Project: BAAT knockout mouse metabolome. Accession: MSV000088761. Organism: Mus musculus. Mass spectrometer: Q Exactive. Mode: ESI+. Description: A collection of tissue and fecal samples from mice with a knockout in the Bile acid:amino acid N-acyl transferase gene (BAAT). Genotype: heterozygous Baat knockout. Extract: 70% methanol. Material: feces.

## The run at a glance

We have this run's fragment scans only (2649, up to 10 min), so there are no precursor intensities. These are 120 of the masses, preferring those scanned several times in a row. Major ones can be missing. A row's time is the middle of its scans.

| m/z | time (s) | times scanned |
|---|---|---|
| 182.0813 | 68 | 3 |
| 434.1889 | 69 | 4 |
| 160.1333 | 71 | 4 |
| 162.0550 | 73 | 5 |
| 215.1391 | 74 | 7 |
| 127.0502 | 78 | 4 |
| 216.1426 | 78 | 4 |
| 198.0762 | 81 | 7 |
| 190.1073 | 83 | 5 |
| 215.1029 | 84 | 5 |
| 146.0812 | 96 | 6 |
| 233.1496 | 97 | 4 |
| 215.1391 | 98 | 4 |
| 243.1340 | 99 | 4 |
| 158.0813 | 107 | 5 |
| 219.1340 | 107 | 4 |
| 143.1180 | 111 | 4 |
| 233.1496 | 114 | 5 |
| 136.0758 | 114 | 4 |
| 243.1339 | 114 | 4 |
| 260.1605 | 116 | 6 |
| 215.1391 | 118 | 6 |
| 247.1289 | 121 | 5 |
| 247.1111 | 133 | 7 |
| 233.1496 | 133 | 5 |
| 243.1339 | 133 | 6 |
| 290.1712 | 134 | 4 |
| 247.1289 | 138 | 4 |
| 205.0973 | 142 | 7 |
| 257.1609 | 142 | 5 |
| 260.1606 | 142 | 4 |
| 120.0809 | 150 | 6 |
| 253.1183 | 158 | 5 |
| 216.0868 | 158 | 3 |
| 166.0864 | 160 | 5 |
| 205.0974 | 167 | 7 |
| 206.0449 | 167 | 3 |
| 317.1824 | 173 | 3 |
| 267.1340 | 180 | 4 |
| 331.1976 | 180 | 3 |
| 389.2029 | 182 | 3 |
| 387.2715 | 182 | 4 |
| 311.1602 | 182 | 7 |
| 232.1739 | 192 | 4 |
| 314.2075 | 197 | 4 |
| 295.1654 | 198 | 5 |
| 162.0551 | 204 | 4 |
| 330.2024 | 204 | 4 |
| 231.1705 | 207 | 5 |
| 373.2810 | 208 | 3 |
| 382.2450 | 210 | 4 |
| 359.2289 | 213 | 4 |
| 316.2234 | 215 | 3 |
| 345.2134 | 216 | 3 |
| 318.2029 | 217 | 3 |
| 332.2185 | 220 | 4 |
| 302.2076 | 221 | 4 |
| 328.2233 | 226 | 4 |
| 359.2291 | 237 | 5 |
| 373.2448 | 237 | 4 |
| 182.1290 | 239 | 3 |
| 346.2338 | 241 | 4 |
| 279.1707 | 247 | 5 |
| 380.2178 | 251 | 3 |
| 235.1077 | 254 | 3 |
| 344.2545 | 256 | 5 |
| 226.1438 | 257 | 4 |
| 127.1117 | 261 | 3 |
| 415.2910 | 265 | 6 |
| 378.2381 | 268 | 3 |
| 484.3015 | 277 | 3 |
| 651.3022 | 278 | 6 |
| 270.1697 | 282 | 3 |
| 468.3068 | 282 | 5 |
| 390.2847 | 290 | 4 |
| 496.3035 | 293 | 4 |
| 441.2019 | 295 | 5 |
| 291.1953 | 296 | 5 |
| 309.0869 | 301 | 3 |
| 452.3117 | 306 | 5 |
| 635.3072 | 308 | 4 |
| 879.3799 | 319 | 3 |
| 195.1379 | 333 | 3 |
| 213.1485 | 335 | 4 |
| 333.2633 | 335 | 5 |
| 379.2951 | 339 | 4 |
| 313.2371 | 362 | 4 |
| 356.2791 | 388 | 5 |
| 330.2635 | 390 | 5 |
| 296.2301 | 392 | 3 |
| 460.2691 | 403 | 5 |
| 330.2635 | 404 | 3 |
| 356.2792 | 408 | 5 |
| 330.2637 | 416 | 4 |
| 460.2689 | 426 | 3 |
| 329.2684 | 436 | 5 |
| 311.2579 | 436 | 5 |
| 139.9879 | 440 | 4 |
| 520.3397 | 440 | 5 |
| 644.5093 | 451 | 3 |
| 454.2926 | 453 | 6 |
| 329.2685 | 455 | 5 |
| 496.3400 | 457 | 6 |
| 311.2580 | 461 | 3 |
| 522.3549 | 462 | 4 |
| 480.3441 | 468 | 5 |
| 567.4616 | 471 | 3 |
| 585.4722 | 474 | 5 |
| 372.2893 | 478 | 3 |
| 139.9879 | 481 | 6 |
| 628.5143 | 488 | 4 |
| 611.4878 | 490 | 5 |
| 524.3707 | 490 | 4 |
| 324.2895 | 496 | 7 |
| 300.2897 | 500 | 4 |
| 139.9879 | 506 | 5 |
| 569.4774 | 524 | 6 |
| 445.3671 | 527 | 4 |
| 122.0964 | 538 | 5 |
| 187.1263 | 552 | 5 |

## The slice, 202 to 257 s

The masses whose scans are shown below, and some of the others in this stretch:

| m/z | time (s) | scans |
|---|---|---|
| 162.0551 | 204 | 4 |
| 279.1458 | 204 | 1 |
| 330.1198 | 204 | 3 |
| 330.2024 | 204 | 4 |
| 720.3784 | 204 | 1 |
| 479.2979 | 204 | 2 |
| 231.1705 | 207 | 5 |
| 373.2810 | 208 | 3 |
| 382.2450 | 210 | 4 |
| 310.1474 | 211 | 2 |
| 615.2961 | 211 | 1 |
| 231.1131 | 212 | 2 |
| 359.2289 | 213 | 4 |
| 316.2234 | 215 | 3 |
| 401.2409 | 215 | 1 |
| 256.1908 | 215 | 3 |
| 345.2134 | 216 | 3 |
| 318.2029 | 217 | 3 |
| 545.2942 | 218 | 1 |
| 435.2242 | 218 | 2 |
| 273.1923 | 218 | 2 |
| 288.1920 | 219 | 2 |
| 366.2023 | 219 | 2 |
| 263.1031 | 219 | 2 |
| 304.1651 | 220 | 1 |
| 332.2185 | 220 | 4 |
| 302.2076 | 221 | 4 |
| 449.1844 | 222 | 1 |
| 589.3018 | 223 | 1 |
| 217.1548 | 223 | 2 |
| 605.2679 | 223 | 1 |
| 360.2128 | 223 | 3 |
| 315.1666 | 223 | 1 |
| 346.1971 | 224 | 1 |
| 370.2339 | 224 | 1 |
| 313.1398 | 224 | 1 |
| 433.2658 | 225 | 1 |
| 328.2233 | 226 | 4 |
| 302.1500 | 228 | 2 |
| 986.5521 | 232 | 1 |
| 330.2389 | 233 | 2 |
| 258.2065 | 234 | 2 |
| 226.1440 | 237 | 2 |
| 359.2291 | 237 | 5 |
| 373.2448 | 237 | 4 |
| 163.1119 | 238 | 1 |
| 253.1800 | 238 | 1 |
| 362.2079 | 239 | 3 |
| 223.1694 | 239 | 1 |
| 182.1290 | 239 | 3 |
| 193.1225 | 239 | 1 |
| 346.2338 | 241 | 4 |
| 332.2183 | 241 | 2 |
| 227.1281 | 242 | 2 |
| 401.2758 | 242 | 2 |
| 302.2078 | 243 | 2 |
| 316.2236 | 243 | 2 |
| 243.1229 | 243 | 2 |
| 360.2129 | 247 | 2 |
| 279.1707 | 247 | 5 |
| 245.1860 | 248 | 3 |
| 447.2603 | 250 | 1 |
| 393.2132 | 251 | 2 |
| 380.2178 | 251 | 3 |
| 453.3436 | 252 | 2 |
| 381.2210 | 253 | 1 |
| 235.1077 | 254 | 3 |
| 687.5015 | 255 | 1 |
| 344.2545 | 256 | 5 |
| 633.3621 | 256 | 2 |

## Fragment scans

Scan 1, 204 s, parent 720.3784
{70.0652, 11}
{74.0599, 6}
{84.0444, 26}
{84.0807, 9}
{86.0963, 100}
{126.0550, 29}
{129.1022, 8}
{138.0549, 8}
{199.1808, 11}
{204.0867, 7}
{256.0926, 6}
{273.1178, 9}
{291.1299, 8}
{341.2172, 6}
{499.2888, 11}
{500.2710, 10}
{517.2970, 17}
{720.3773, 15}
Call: C30H54N7O13+; most likely C30H53N7O13 as [M+H]+. No structure assigned. Class: Polypeptides.
Fragment ions:
- 720.3773: C30H54N7O13+ (precursor)
- 291.1299: C10H19N4O6+
- 273.1178: C9H21O9+
- 256.0926: C10H14N3O5+
- 204.0867: C8H14NO5+
- 199.1808: C11H23N2O+
- 138.0549: C7H8NO2+
- 129.1022: C6H13N2O+
- 126.0550: C6H8NO2+
- 86.0963: C5H12N+
- 84.0807: C5H10N+
- 84.0444: C4H6NO+
- 74.0599: C3H8NO+
- 70.0652: C4H8N+

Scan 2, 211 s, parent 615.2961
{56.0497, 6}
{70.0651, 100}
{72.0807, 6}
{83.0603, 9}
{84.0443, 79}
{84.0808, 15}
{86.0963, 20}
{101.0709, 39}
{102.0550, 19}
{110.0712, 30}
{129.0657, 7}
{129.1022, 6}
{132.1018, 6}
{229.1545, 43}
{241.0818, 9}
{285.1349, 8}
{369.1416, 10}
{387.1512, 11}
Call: C26H43N6O11+; most likely C26H42N6O11 as [M+H]+. No structure assigned.
Fragment ions:
- 387.1512: C15H23N4O8+
- 285.1349: C15H17N4O2+
- 241.0818: C10H13N2O5+
- 229.1545: C11H21N2O3+
- 132.1018: C6H14NO2+
- 129.1022: C6H13N2O+
- 129.0657: C5H9N2O2+
- 110.0712: C5H8N3+
- 102.0550: C4H8NO2+
- 101.0709: C4H9N2O+
- 86.0963: C5H12N+
- 84.0808: C5H10N+
- 84.0443: C4H6NO+
- 83.0603: C4H7N2+
- 72.0807: C4H10N+
- 70.0651: C4H8N+
- 56.0497: C3H6N+

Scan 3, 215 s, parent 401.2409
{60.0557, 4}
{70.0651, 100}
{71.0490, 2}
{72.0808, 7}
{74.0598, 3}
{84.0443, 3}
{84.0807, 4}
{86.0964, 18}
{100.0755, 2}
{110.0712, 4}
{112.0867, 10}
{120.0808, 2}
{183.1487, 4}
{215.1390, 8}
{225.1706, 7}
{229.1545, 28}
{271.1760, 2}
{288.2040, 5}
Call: C18H33N4O6+; most likely C18H32N4O6 as [M+H]+. No structure assigned.
Fragment ions:
- 229.1545: C11H21N2O3+
- 225.1706: C11H21N4O+
- 215.1390: C10H19N2O3+
- 112.0867: C5H10N3+
- 86.0964: C5H12N+
- 72.0808: C4H10N+
- 70.0651: C4H8N+

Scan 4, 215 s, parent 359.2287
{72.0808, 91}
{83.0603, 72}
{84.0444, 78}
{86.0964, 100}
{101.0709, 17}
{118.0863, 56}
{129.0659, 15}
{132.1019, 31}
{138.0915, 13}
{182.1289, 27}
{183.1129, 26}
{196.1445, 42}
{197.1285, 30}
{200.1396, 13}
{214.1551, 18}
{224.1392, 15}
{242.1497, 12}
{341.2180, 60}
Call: [M+H]+ of C16H30N4O5; a weak lead is Gln-Val-Leu, CC(C)CC(NC(=O)C(NC(=O)C(N)CCC(N)=O)C(C)C)C(=O)O or something close to it.
Fragment ions:
- 341.2180: C16H29N4O4+ (loss of H2O)
- 242.1497: C11H20N3O3+
- 224.1392: C11H18N3O2+
- 214.1551: C10H20N3O2+
- 200.1396: C9H18N3O2+
- 197.1285: C10H17N2O2+
- 196.1445: C10H18N3O+
- 183.1129: C9H15N2O2+
- 182.1289: C9H16N3O+
- 138.0915: C8H12NO+
- 132.1019: C6H14NO2+
- 129.0659: C5H9N2O2+
- 118.0863: C5H12NO2+
- 101.0709: C4H9N2O+
- 86.0964: C5H12N+
- 84.0444: C4H6NO+
- 83.0603: C4H7N2+
- 72.0808: C4H10N+
Ranked candidates for C16H30N4O5 [M+H]+:
- Gln-Val-Leu, CC(C)CC(NC(=O)C(NC(=O)C(N)CCC(N)=O)C(C)C)C(=O)O, p=26%
- Gln-Val-Ile, CCC(C)C(NC(=O)C(NC(=O)C(N)CCC(N)=O)C(C)C)C(=O)O, p=7%
- not listed, p=67%

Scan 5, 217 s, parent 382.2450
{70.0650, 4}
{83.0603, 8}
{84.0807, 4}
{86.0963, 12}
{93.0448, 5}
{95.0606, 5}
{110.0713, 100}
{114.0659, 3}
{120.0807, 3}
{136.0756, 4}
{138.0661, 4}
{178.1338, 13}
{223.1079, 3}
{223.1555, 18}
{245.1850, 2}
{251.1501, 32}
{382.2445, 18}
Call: C18H32N5O4+; most likely C18H31N5O4 as [M+H]+. No structure assigned. Class: Polypeptides.
Fragment ions:
- 382.2445: C18H32N5O4+ (precursor)
- 251.1501: C12H19N4O2+
- 223.1555: C11H19N4O+
- 178.1338: C10H16N3+
- 138.0661: C6H8N3O+
- 110.0713: C5H8N3+
- 95.0606: C5H7N2+
- 93.0448: C5H5N2+
- 86.0963: C5H12N+
- 83.0603: C4H7N2+
Ranked candidates for C18H31N5O4 [M+H]+:
- CC(C)CC(N)C(=O)NC(Cc1cnc[nH]1)C(=O)NC(CC(C)C)C(=O)O, p=15%
- CCC(C)C(NC(=O)C(Cc1cnc[nH]1)NC(=O)C(N)CC(C)C)C(=O)O, p=9%
- CCC(C)C(N)C(=O)NC(Cc1cnc[nH]1)C(=O)NC(CC(C)C)C(=O)O, p=5%
- CCC(C)C(N)C(=O)NC(Cc1cnc[nH]1)C(=O)NC(C(=O)O)C(C)CC, p=4%
- not listed, p=67%

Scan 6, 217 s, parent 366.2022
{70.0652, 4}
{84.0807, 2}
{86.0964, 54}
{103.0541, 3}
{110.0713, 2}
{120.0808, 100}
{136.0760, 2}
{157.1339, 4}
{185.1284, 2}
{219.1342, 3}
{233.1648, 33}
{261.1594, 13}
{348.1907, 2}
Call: [M+H]+ of C18H27N3O5; a weak lead is Phe-Leu-Ser, CC(C)CC(NC(=O)C(N)Cc1ccccc1)C(=O)NC(CO)C(=O)O or something close to it. Class: Polypeptides.
Fragment ions:
- 261.1594: C15H21N2O2+
- 233.1648: C14H21N2O+
- 120.0808: C8H10N+
- 86.0964: C5H12N+
- 70.0652: C4H8N+
Ranked candidates for C18H27N3O5 [M+H]+:
- Phe-Ile-Ser, CCC(C)C(NC(=O)C(N)Cc1ccccc1)C(=O)NC(CO)C(=O)O, p=17%
- Phe-Leu-Ser, CC(C)CC(NC(=O)C(N)Cc1ccccc1)C(=O)NC(CO)C(=O)O, p=17%
- Leu-Phe-Ser, CC(C)CC(N)C(=O)NC(Cc1ccccc1)C(=O)NC(CO)C(=O)O, p=3%
- not listed, p=63%

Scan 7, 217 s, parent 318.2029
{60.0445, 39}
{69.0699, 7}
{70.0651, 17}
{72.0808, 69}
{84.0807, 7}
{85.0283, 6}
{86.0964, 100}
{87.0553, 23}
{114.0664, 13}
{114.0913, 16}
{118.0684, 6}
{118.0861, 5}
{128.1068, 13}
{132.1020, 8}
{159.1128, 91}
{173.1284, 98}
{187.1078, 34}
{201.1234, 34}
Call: C14H28N3O5+; most likely C14H27N3O5 as [M+H]+. No structure assigned. Class: Carboxylic acids and derivatives.
Fragment ions:
- 201.1234: C9H17N2O3+
- 187.1078: C8H15N2O3+
- 173.1284: C8H17N2O2+
- 159.1128: C7H15N2O2+
- 132.1020: C6H14NO2+
- 128.1068: C7H14NO+
- 118.0861: C5H12NO2+
- 114.0913: C6H12NO+
- 114.0664: C4H8N3O+
- 87.0553: C3H7N2O+
- 86.0964: C5H12N+
- 85.0283: C4H5O2+
- 84.0807: C5H10N+
- 72.0808: C4H10N+
- 70.0651: C4H8N+
- 69.0699: C5H9+
- 60.0445: C2H6NO+
Ranked candidates for C14H27N3O5 [M+H]+:
- Ser-Val-Ile, CCC(C)C(NC(=O)C(NC(=O)C(N)CO)C(C)C)C(=O)O, p=20%
- Ser-Val-Leu, CC(C)CC(NC(=O)C(NC(=O)C(N)CO)C(C)C)C(=O)O, p=15%
- Ser-Leu-Val, CC(C)CC(NC(=O)C(N)CO)C(=O)NC(C(=O)O)C(C)C, p=7%
- not listed, p=58%

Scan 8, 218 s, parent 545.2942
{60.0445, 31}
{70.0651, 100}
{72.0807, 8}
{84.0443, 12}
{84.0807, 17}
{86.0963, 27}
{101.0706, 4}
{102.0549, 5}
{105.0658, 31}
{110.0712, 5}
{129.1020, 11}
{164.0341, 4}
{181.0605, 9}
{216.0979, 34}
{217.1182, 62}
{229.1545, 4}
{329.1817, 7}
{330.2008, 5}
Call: Ion formula probably C23H41N6O9+. This scan alone may not settle the call.
Fragment ions:
- 329.1817: C14H25N4O5+
- 229.1545: C11H21N2O3+
- 217.1182: C9H17N2O4+
- 216.0979: C8H14N3O4+
- 181.0605: C8H9N2O3+
- 129.1020: C6H13N2O+
- 110.0712: C5H8N3+
- 105.0658: C3H9N2O2+
- 102.0549: C4H8NO2+
- 86.0963: C5H12N+
- 84.0807: C5H10N+
- 84.0443: C4H6NO+
- 72.0807: C4H10N+
- 70.0651: C4H8N+
- 60.0445: C2H6NO+

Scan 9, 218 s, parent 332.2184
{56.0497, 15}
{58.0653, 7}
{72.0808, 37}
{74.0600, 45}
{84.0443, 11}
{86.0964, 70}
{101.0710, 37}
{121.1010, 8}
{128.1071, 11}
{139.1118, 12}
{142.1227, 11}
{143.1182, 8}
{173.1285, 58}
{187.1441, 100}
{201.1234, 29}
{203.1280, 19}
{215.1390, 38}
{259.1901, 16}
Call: C15H30N3O5+; most likely C15H29N3O5 as [M+H]+. No structure assigned.
Fragment ions:
- 259.1901: C14H27O4+ (loss of CH3N3O)
- 215.1390: C10H19N2O3+
- 203.1280: C10H19O4+
- 201.1234: C9H17N2O3+
- 187.1441: C9H19N2O2+
- 173.1285: C8H17N2O2+
- 143.1182: C7H15N2O+
- 142.1227: C8H16NO+
- 139.1118: C9H15O+
- 128.1071: C7H14NO+
- 121.1010: C9H13+
- 101.0710: C4H9N2O+
- 86.0964: C5H12N+
- 84.0443: C4H6NO+
- 74.0600: C3H8NO+
- 72.0808: C4H10N+
- 58.0653: C3H8N+
- 56.0497: C3H6N+
Ranked candidates for C15H29N3O5 [M+H]+:
- Thr-Val-Leu, CC(C)CC(NC(=O)C(NC(=O)C(N)C(C)O)C(C)C)C(=O)O, p=20%
- Thr-Val-Ile, CCC(C)C(NC(=O)C(NC(=O)C(N)C(C)O)C(C)C)C(=O)O, p=14%
- not listed, p=66%

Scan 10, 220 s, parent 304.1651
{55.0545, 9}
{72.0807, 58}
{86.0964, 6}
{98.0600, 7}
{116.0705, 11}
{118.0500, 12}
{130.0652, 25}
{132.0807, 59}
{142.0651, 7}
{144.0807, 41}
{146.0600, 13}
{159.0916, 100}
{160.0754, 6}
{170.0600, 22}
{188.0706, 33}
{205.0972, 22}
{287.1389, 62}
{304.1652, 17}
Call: [M+H]+ of C16H21N3O3; probably tryptophylvaline, CC(C)C(NC(=O)C(N)Cc1c[nH]c2ccccc12)C(=O)O or a near isomer. Class: Carboxylic acids and derivatives.
Fragment ions:
- 304.1652: C16H22N3O3+ (precursor)
- 287.1389: C16H19N2O3+ (loss of NH3)
- 205.0972: C11H13N2O2+ (loss of C5H9NO)
- 188.0706: C11H10NO2+
- 170.0600: C11H8NO+
- 160.0754: C10H10NO+
- 159.0916: C10H11N2+
- 146.0600: C9H8NO+
- 144.0807: C10H10N+
- 142.0651: C10H8N+
- 132.0807: C9H10N+
- 130.0652: C9H8N+
- 118.0500: C4H8NO3+
- 116.0705: C5H10NO2+
- 98.0600: C5H8NO+
- 86.0964: C5H12N+
- 72.0807: C4H10N+
- 55.0545: C4H7+

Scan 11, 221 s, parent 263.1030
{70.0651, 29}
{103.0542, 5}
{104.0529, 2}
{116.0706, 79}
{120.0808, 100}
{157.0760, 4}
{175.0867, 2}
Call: Ion formula probably C13H15N2O4+. Class: Carboxylic acids and derivatives.
Fragment ions:
- 120.0808: C8H10N+
- 116.0706: C5H10NO2+
- 103.0542: C8H7+
- 70.0651: C4H8N+
Ranked candidates for C13H14N2O4 [M+H]+:
- O=C(O)CC1NC(=O)C(Cc2ccccc2)NC1=O, p=7%
- 6-amino-3-benzyl-1,4-oxazocane-2,5,8-trione, NC1CC(=O)OC(=O)C(Cc2ccccc2)NC1=O, p=4%
- not listed, p=89%

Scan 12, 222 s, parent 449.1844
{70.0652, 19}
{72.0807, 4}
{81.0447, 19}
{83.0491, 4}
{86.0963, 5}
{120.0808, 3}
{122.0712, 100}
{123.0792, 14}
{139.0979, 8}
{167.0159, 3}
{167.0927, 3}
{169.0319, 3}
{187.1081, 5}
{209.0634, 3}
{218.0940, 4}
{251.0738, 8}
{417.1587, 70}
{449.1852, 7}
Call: Ion formula probably C21H29N4O5S+.
Fragment ions:
- 449.1852: C21H29N4O5S+ (precursor)
- 417.1587: C20H25N4O4S+ (loss of CH4O)
- 251.0738: C13H15O3S+
- 187.1081: C8H15N2O3+
- 139.0979: C6H11N4+
- 123.0792: C6H9N3+•
- 122.0712: C6H8N3+
- 86.0963: C5H12N+
- 81.0447: C4H5N2+
- 70.0652: C4H8N+

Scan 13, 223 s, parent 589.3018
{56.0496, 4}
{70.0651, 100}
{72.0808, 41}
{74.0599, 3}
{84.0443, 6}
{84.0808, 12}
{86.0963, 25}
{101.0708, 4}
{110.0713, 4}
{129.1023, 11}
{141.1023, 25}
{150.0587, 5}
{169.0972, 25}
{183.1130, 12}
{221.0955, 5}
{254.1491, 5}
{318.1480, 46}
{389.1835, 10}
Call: Ion formula probably C33H41N4O6+. The call may need more than this one scan.
Fragment ions:
- 318.1480: C21H20NO2+
- 254.1491: C12H20N3O3+
- 221.0955: C16H13O+
- 183.1130: C9H15N2O2+
- 169.0972: C8H13N2O2+
- 141.1023: C7H13N2O+
- 129.1023: C6H13N2O+
- 110.0713: C5H8N3+
- 86.0963: C5H12N+
- 84.0808: C5H10N+
- 84.0443: C4H6NO+
- 72.0808: C4H10N+
- 70.0651: C4H8N+

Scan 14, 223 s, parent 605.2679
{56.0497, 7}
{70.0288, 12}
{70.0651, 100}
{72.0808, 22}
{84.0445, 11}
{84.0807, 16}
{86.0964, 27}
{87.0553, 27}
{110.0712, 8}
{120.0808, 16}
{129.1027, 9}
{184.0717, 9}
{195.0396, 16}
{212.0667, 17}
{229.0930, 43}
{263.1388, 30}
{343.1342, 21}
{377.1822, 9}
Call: C26H37N8O9+; most likely C26H36N8O9 as [M+H]+. No structure assigned. Class: Polypeptides.
Fragment ions:
- 263.1388: C14H19N2O3+
- 229.0930: C8H13N4O4+
- 212.0667: C8H10N3O4+
- 195.0396: C8H7N2O4+
- 184.0717: C7H10N3O3+
- 129.1027: C6H13N2O+
- 120.0808: C8H10N+
- 110.0712: C5H8N3+
- 87.0553: C3H7N2O+
- 86.0964: C5H12N+
- 84.0807: C5H10N+
- 84.0445: C4H6NO+
- 72.0808: C4H10N+
- 70.0651: C4H8N+
- 70.0288: C3H4NO+
- 56.0497: C3H6N+
Ranked candidates for C26H36N8O9 [M+H]+:
- NC(=O)CC(N)C(=O)NC(CC(N)=O)C(=O)NC(CC(N)=O)C(=O)N1CCCC1C(=O)NC(Cc1ccccc1)C(=O)O (in silico), p=22%
- not listed, p=78%

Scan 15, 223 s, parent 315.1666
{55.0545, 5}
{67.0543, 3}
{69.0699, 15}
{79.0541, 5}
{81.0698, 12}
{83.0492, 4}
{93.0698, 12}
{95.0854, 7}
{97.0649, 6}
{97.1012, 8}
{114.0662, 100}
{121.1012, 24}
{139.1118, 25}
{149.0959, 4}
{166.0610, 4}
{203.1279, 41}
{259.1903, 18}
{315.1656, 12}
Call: Ion formula probably C13H23N4O5+. The call may need more than this one scan.
Fragment ions:
- 315.1656: C13H23N4O5+ (precursor)
- 203.1279: C10H19O4+
- 166.0610: C7H8N3O2+
- 149.0959: C10H13O+
- 139.1118: C9H15O+
- 121.1012: C9H13+
- 114.0662: C4H8N3O+
- 97.1012: C7H13+
- 97.0649: C6H9O+
- 95.0854: C7H11+
- 93.0698: C7H9+
- 83.0492: C5H7O+
- 81.0698: C6H9+
- 79.0541: C6H7+
- 69.0699: C5H9+
- 55.0545: C4H7+

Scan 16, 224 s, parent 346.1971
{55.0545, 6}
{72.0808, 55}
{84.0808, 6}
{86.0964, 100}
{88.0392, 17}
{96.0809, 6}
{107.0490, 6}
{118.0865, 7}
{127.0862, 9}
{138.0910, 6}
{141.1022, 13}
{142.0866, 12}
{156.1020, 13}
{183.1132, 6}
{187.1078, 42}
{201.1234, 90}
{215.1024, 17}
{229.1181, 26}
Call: [M+H]+ of C15H27N3O6; a weak lead is Asp-Leu-Val, CC(C)CC(NC(=O)C(N)CC(=O)O)C(=O)NC(C(=O)O)C(C)C or something close to it.
Fragment ions:
- 229.1181: C10H17N2O4+
- 215.1024: C9H15N2O4+
- 201.1234: C9H17N2O3+
- 187.1078: C8H15N2O3+
- 183.1132: C9H15N2O2+
- 156.1020: C8H14NO2+
- 142.0866: C7H12NO2+
- 141.1022: C7H13N2O+
- 138.0910: C8H12NO+
- 127.0862: C6H11N2O+
- 118.0865: C5H12NO2+
- 107.0490: C7H7O+
- 96.0809: C6H10N+
- 88.0392: C3H6NO2+
- 86.0964: C5H12N+
- 84.0808: C5H10N+
- 72.0808: C4H10N+
- 55.0545: C4H7+
Ranked candidates for C15H27N3O6 [M+H]+:
- Asp-Leu-Val, CC(C)CC(NC(=O)C(N)CC(=O)O)C(=O)NC(C(=O)O)C(C)C, p=8%
- Asp-Ile-Val, CCC(C)C(NC(=O)C(N)CC(=O)O)C(=O)NC(C(=O)O)C(C)C, p=7%
- not listed, p=85%

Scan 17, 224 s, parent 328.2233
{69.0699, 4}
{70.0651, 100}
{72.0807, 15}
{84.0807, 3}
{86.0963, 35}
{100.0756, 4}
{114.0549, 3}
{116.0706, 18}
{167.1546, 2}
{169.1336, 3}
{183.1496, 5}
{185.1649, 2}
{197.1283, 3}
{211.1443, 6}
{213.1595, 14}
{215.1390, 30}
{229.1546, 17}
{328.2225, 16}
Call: C16H30N3O4+; most likely C16H29N3O4 as [M+H]+. No structure assigned. Class: Carboxylic acids and derivatives.
Fragment ions:
- 328.2225: C16H30N3O4+ (precursor)
- 229.1546: C11H21N2O3+ (loss of C5H9NO)
- 215.1390: C10H19N2O3+
- 213.1595: C11H21N2O2+
- 211.1443: C11H19N2O2+
- 183.1496: C10H19N2O+
- 116.0706: C5H10NO2+
- 86.0963: C5H12N+
- 72.0807: C4H10N+
- 70.0651: C4H8N+
Ranked candidates for C16H29N3O4 [M+H]+:
- Ile-Val-Pro, CCC(C)C(N)C(=O)NC(C(=O)N1CCCC1C(=O)O)C(C)C, p=14%
- Leu-Val-Pro, CC(C)CC(N)C(=O)NC(C(=O)N1CCCC1C(=O)O)C(C)C, p=6%
- Val-Ile-Pro, CCC(C)C(NC(=O)C(N)C(C)C)C(=O)N1CCCC1C(=O)O, p=6%
- not listed, p=74%

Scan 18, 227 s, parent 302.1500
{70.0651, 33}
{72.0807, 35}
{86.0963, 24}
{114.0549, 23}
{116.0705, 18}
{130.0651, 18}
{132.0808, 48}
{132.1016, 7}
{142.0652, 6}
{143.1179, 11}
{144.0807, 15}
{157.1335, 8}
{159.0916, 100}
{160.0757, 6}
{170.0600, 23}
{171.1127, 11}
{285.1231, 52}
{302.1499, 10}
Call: [M+H]+ of C16H19N3O3; probably trp-pro, NC(Cc1c[nH]c2ccccc12)C(=O)N1CCCC1C(=O)O or a near isomer. Class: Carboxylic acids and derivatives.
Fragment ions:
- 302.1499: C16H20N3O3+ (precursor)
- 285.1231: C16H17N2O3+ (loss of NH3)
- 171.1127: C8H15N2O2+
- 170.0600: C11H8NO+
- 160.0757: C10H10NO+
- 159.0916: C10H11N2+
- 144.0807: C10H10N+
- 143.1179: C7H15N2O+
- 142.0652: C10H8N+
- 132.1016: C6H14NO2+
- 132.0808: C9H10N+
- 130.0651: C9H8N+
- 116.0705: C5H10NO2+
- 114.0549: C5H8NO2+
- 86.0963: C5H12N+
- 72.0807: C4H10N+
- 70.0651: C4H8N+

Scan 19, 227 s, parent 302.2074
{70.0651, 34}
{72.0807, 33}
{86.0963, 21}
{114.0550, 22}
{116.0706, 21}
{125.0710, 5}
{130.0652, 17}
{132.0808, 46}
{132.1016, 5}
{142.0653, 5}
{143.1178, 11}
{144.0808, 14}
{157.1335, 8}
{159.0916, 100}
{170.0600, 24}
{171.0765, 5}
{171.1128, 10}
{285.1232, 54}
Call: C14H28N3O4+; most likely C14H27N3O4 as [M+H]+. No structure assigned.
Fragment ions:
- 171.1128: C8H15N2O2+
- 171.0765: C7H11N2O3+
- 159.0916: C10H11N2+
- 157.1335: C8H17N2O+
- 144.0808: C10H10N+
- 143.1178: C7H15N2O+
- 142.0653: C10H8N+
- 132.1016: C6H14NO2+
- 132.0808: C9H10N+
- 130.0652: C9H8N+
- 125.0710: C6H9N2O+
- 116.0706: C5H10NO2+
- 114.0550: C5H8NO2+
- 86.0963: C5H12N+
- 72.0807: C4H10N+
- 70.0651: C4H8N+

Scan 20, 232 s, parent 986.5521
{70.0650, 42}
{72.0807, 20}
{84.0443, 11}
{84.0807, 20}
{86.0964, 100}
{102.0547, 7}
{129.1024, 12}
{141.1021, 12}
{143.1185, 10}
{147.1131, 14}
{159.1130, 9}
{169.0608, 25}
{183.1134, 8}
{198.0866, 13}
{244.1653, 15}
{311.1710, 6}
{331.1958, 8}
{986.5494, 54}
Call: Low-mass fragments fit 169.0608 C7H9N2O3+, 159.1130 C7H15N2O2+, 147.1131 C6H15N2O2+, 141.1021 C7H13N2O+, 129.1024 C6H13N2O+, 102.0547 C4H8NO2+, 86.0964 C5H12N+, 84.0807 C5H10N+, 84.0443 C4H6NO+, 72.0807 C4H10N+, 70.0650 C4H8N+.

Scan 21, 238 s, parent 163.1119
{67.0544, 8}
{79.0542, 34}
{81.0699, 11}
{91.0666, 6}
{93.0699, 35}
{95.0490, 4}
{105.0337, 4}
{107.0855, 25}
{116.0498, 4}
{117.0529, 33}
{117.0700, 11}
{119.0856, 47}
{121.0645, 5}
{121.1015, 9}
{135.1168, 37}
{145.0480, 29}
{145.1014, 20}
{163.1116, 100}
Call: Ion formula C11H15O+; adduct and structure open.
Fragment ions:
- 163.1116: C11H15O+ (precursor)
- 145.1014: C11H13+ (loss of H2O)
- 135.1168: C10H15+ (loss of CO)
- 121.1015: C9H13+ (loss of C2H2O)
- 121.0645: C8H9O+ (loss of C3H6)
- 119.0856: C9H11+ (loss of C2H4O)
- 117.0700: C9H9+ (loss of C2H6O)
- 107.0855: C8H11+ (loss of C3H4O)
- 105.0337: C7H5O+ (loss of C4H10)
- 95.0490: C6H7O+ (loss of C5H8)
- 93.0699: C7H9+ (loss of C4H6O)
- 81.0699: C6H9+ (loss of C5H6O)
- 79.0542: C6H7+ (loss of C5H8O)
- 67.0544: C5H7+ (loss of C6H8O)

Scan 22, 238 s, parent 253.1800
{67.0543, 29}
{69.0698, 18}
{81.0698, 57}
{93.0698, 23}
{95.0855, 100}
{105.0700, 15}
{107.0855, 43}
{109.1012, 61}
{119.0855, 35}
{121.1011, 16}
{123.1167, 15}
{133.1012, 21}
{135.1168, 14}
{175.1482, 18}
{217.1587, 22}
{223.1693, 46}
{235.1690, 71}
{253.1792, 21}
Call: C15H25O3+; most likely C15H24O3 as [M+H]+. No structure assigned.
Fragment ions:
- 253.1792: C15H25O3+ (precursor)
- 235.1690: C15H23O2+ (loss of H2O)
- 223.1693: C14H23O2+ (loss of CH2O)
- 217.1587: C15H21O+ (loss of 2 H2O)
- 175.1482: C13H19+ (loss of C2H6O3)
- 135.1168: C10H15+
- 133.1012: C10H13+
- 123.1167: C9H15+
- 121.1011: C9H13+
- 119.0855: C9H11+
- 109.1012: C8H13+
- 107.0855: C8H11+
- 105.0700: C8H9+
- 95.0855: C7H11+
- 93.0698: C7H9+
- 81.0698: C6H9+
- 69.0698: C5H9+
- 67.0543: C5H7+

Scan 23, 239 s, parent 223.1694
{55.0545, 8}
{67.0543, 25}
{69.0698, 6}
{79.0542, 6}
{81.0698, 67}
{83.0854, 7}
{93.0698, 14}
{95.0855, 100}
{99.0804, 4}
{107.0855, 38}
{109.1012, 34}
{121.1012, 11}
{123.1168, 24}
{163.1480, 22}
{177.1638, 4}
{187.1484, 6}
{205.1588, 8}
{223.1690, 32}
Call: Ion formula C14H23O2+; adduct and structure open.
Fragment ions:
- 223.1690: C14H23O2+ (precursor)
- 205.1588: C14H21O+ (loss of H2O)
- 187.1484: C14H19+ (loss of 2 H2O)
- 163.1480: C12H19+ (loss of C2H4O2)
- 123.1168: C9H15+
- 121.1012: C9H13+
- 109.1012: C8H13+
- 107.0855: C8H11+
- 99.0804: C6H11O+
- 95.0855: C7H11+
- 93.0698: C7H9+
- 83.0854: C6H11+
- 81.0698: C6H9+
- 79.0542: C6H7+
- 69.0698: C5H9+
- 67.0543: C5H7+
- 55.0545: C4H7+

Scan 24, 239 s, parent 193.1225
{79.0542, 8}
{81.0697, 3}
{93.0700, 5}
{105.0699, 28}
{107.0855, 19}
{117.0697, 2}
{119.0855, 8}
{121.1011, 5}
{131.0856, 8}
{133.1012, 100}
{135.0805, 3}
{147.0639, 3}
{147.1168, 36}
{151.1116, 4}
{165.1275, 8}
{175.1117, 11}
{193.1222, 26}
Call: Ion formula C12H17O2+; adduct and structure open.
Fragment ions:
- 193.1222: C12H17O2+ (precursor)
- 175.1117: C12H15O+ (loss of H2O)
- 165.1275: C11H17O+ (loss of CO)
- 147.1168: C11H15+ (loss of CH2O2)
- 133.1012: C10H13+ (loss of C2H4O2)
- 131.0856: C10H11+ (loss of C2H6O2)
- 121.1011: C9H13+ (loss of C3H4O2)
- 119.0855: C9H11+ (loss of C3H6O2)
- 107.0855: C8H11+ (loss of C4H6O2)
- 105.0699: C8H9+ (loss of C4H8O2)
- 93.0700: C7H9+
- 79.0542: C6H7+

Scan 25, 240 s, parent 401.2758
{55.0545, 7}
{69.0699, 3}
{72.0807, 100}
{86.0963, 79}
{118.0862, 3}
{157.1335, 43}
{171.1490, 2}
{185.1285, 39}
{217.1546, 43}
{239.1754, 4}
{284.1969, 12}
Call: C19H37N4O5+; most likely C19H36N4O5 as [M+H]+. No structure assigned. Class: Polypeptides.
Fragment ions:
- 284.1969: C14H26N3O3+
- 217.1546: C10H21N2O3+
- 185.1285: C9H17N2O2+
- 157.1335: C8H17N2O+
- 86.0963: C5H12N+
- 72.0807: C4H10N+
- 55.0545: C4H7+
Ranked candidates for C19H36N4O5 [M+H]+:
- CCC(C)C(NC(=O)C(C)N)C(=O)NC(C(=O)NC(C(=O)O)C(C)C)C(C)C, p=29%
- CC(C)CC(NC(=O)C(C)N)C(=O)NC(C(=O)NC(C(=O)O)C(C)C)C(C)C (in silico), p=3%
- not listed, p=68%

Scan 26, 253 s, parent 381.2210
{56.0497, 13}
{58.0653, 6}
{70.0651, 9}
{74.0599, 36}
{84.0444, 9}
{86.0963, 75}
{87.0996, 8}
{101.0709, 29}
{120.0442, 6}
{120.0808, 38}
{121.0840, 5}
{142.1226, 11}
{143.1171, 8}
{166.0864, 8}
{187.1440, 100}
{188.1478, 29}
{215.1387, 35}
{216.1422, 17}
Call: Ion formula probably C19H30N3O5+. The selected precursor is its M+1 isotope peak.

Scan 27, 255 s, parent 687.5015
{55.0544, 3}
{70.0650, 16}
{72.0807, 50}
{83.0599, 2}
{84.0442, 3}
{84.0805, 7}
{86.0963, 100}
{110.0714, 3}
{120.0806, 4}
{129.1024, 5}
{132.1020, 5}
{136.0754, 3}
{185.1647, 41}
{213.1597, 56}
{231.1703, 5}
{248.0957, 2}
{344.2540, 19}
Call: Ion formula probably C34H67N6O8+. Another ion of the same compound would help confirm this.
Fragment ions:
- 344.2540: C17H34N3O4+
- 231.1703: C11H23N2O3+
- 213.1597: C11H21N2O2+
- 185.1647: C10H21N2O+
- 132.1020: C6H14NO2+
- 129.1024: C6H13N2O+
- 86.0963: C5H12N+
- 84.0805: C5H10N+
- 72.0807: C4H10N+
- 70.0650: C4H8N+

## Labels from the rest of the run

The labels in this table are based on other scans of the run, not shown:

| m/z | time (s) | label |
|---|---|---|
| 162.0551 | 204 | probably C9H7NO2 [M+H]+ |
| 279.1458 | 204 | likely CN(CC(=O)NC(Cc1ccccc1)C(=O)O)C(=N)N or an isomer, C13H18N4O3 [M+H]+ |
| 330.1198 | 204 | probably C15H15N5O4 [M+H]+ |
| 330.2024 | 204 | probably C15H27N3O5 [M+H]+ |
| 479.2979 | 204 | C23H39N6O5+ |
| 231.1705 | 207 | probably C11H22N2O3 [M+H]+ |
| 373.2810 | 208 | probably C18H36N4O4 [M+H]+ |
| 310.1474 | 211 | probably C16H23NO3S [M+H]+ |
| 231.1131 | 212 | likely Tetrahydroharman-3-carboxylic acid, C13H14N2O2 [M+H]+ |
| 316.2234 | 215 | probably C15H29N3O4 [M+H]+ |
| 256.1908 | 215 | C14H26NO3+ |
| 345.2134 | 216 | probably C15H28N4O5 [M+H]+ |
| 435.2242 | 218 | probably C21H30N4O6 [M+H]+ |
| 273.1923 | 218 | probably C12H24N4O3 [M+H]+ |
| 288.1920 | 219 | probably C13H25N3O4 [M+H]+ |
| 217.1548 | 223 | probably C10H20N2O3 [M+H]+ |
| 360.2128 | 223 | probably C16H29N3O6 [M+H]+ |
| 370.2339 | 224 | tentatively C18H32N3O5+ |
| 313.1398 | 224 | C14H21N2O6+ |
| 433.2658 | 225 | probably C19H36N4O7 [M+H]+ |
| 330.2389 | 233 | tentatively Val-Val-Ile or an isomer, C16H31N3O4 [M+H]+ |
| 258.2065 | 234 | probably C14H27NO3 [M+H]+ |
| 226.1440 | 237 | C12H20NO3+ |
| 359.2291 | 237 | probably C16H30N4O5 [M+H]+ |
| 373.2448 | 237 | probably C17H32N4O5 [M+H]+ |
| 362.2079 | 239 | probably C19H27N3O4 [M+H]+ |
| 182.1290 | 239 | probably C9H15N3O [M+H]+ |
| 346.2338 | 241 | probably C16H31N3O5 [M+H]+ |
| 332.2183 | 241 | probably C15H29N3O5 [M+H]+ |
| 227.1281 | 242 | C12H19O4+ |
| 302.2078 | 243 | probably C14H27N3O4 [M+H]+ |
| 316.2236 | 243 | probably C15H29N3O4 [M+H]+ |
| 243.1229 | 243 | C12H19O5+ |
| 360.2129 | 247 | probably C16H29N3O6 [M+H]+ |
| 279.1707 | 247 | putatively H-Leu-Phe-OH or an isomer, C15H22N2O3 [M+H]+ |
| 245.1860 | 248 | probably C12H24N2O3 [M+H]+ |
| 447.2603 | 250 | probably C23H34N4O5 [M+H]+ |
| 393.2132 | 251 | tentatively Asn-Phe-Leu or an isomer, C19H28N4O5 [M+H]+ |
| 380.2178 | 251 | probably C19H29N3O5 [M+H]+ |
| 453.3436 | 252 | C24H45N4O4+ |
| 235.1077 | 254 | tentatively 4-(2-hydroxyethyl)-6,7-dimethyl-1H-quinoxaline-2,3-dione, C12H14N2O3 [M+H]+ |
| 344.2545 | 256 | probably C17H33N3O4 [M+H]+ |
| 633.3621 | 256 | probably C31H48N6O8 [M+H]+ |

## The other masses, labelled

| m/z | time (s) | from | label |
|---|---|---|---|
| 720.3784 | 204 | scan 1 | probably C30H53N7O13 [M+H]+ |
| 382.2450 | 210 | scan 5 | probably C18H31N5O4 [M+H]+ |
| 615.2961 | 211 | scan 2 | probably C26H42N6O11 [M+H]+ |
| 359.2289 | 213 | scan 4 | tentatively Gln-Val-Leu or an isomer, C16H30N4O5 [M+H]+ |
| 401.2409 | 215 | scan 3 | probably C18H32N4O6 [M+H]+ |
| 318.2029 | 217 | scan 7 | probably C14H27N3O5 [M+H]+ |
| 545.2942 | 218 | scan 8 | tentatively C23H41N6O9+ |
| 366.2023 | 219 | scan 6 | tentatively Phe-Leu-Ser or an isomer, C18H27N3O5 [M+H]+ |
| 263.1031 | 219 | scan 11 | tentatively C13H15N2O4+ |
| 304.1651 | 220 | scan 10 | likely tryptophylvaline or an isomer, C16H21N3O3 [M+H]+ |
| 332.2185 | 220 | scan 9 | probably C15H29N3O5 [M+H]+ |
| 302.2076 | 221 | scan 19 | probably C14H27N3O4 [M+H]+ |
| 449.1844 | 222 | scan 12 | tentatively C21H29N4O5S+ |
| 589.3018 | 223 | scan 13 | tentatively C33H41N4O6+ |
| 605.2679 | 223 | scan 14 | probably C26H36N8O9 [M+H]+ |
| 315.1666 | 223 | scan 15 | tentatively C13H23N4O5+ |
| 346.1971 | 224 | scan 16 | tentatively Asp-Leu-Val or an isomer, C15H27N3O6 [M+H]+ |
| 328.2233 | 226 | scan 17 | probably C16H29N3O4 [M+H]+ |
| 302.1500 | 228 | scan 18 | likely trp-pro or an isomer, C16H19N3O3 [M+H]+ |
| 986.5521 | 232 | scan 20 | not assigned |
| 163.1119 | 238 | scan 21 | C11H15O+ |
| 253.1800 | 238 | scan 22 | probably C15H24O3 [M+H]+ |
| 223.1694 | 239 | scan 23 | C14H23O2+ |
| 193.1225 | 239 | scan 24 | C12H17O2+ |
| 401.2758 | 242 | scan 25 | probably C19H36N4O5 [M+H]+ |
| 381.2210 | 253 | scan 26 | perhaps an isotope peak of C19H30N3O5+ |
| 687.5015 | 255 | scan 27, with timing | probably [2M+H]+ of the molecule that gives 344.2545 (C17H33N3O4) |

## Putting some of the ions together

- At 256 s, 2 masses probably come from one molecule, C17H33N3O4: 344.2545 [M+H]+ and 687.5015 [2M+H]+.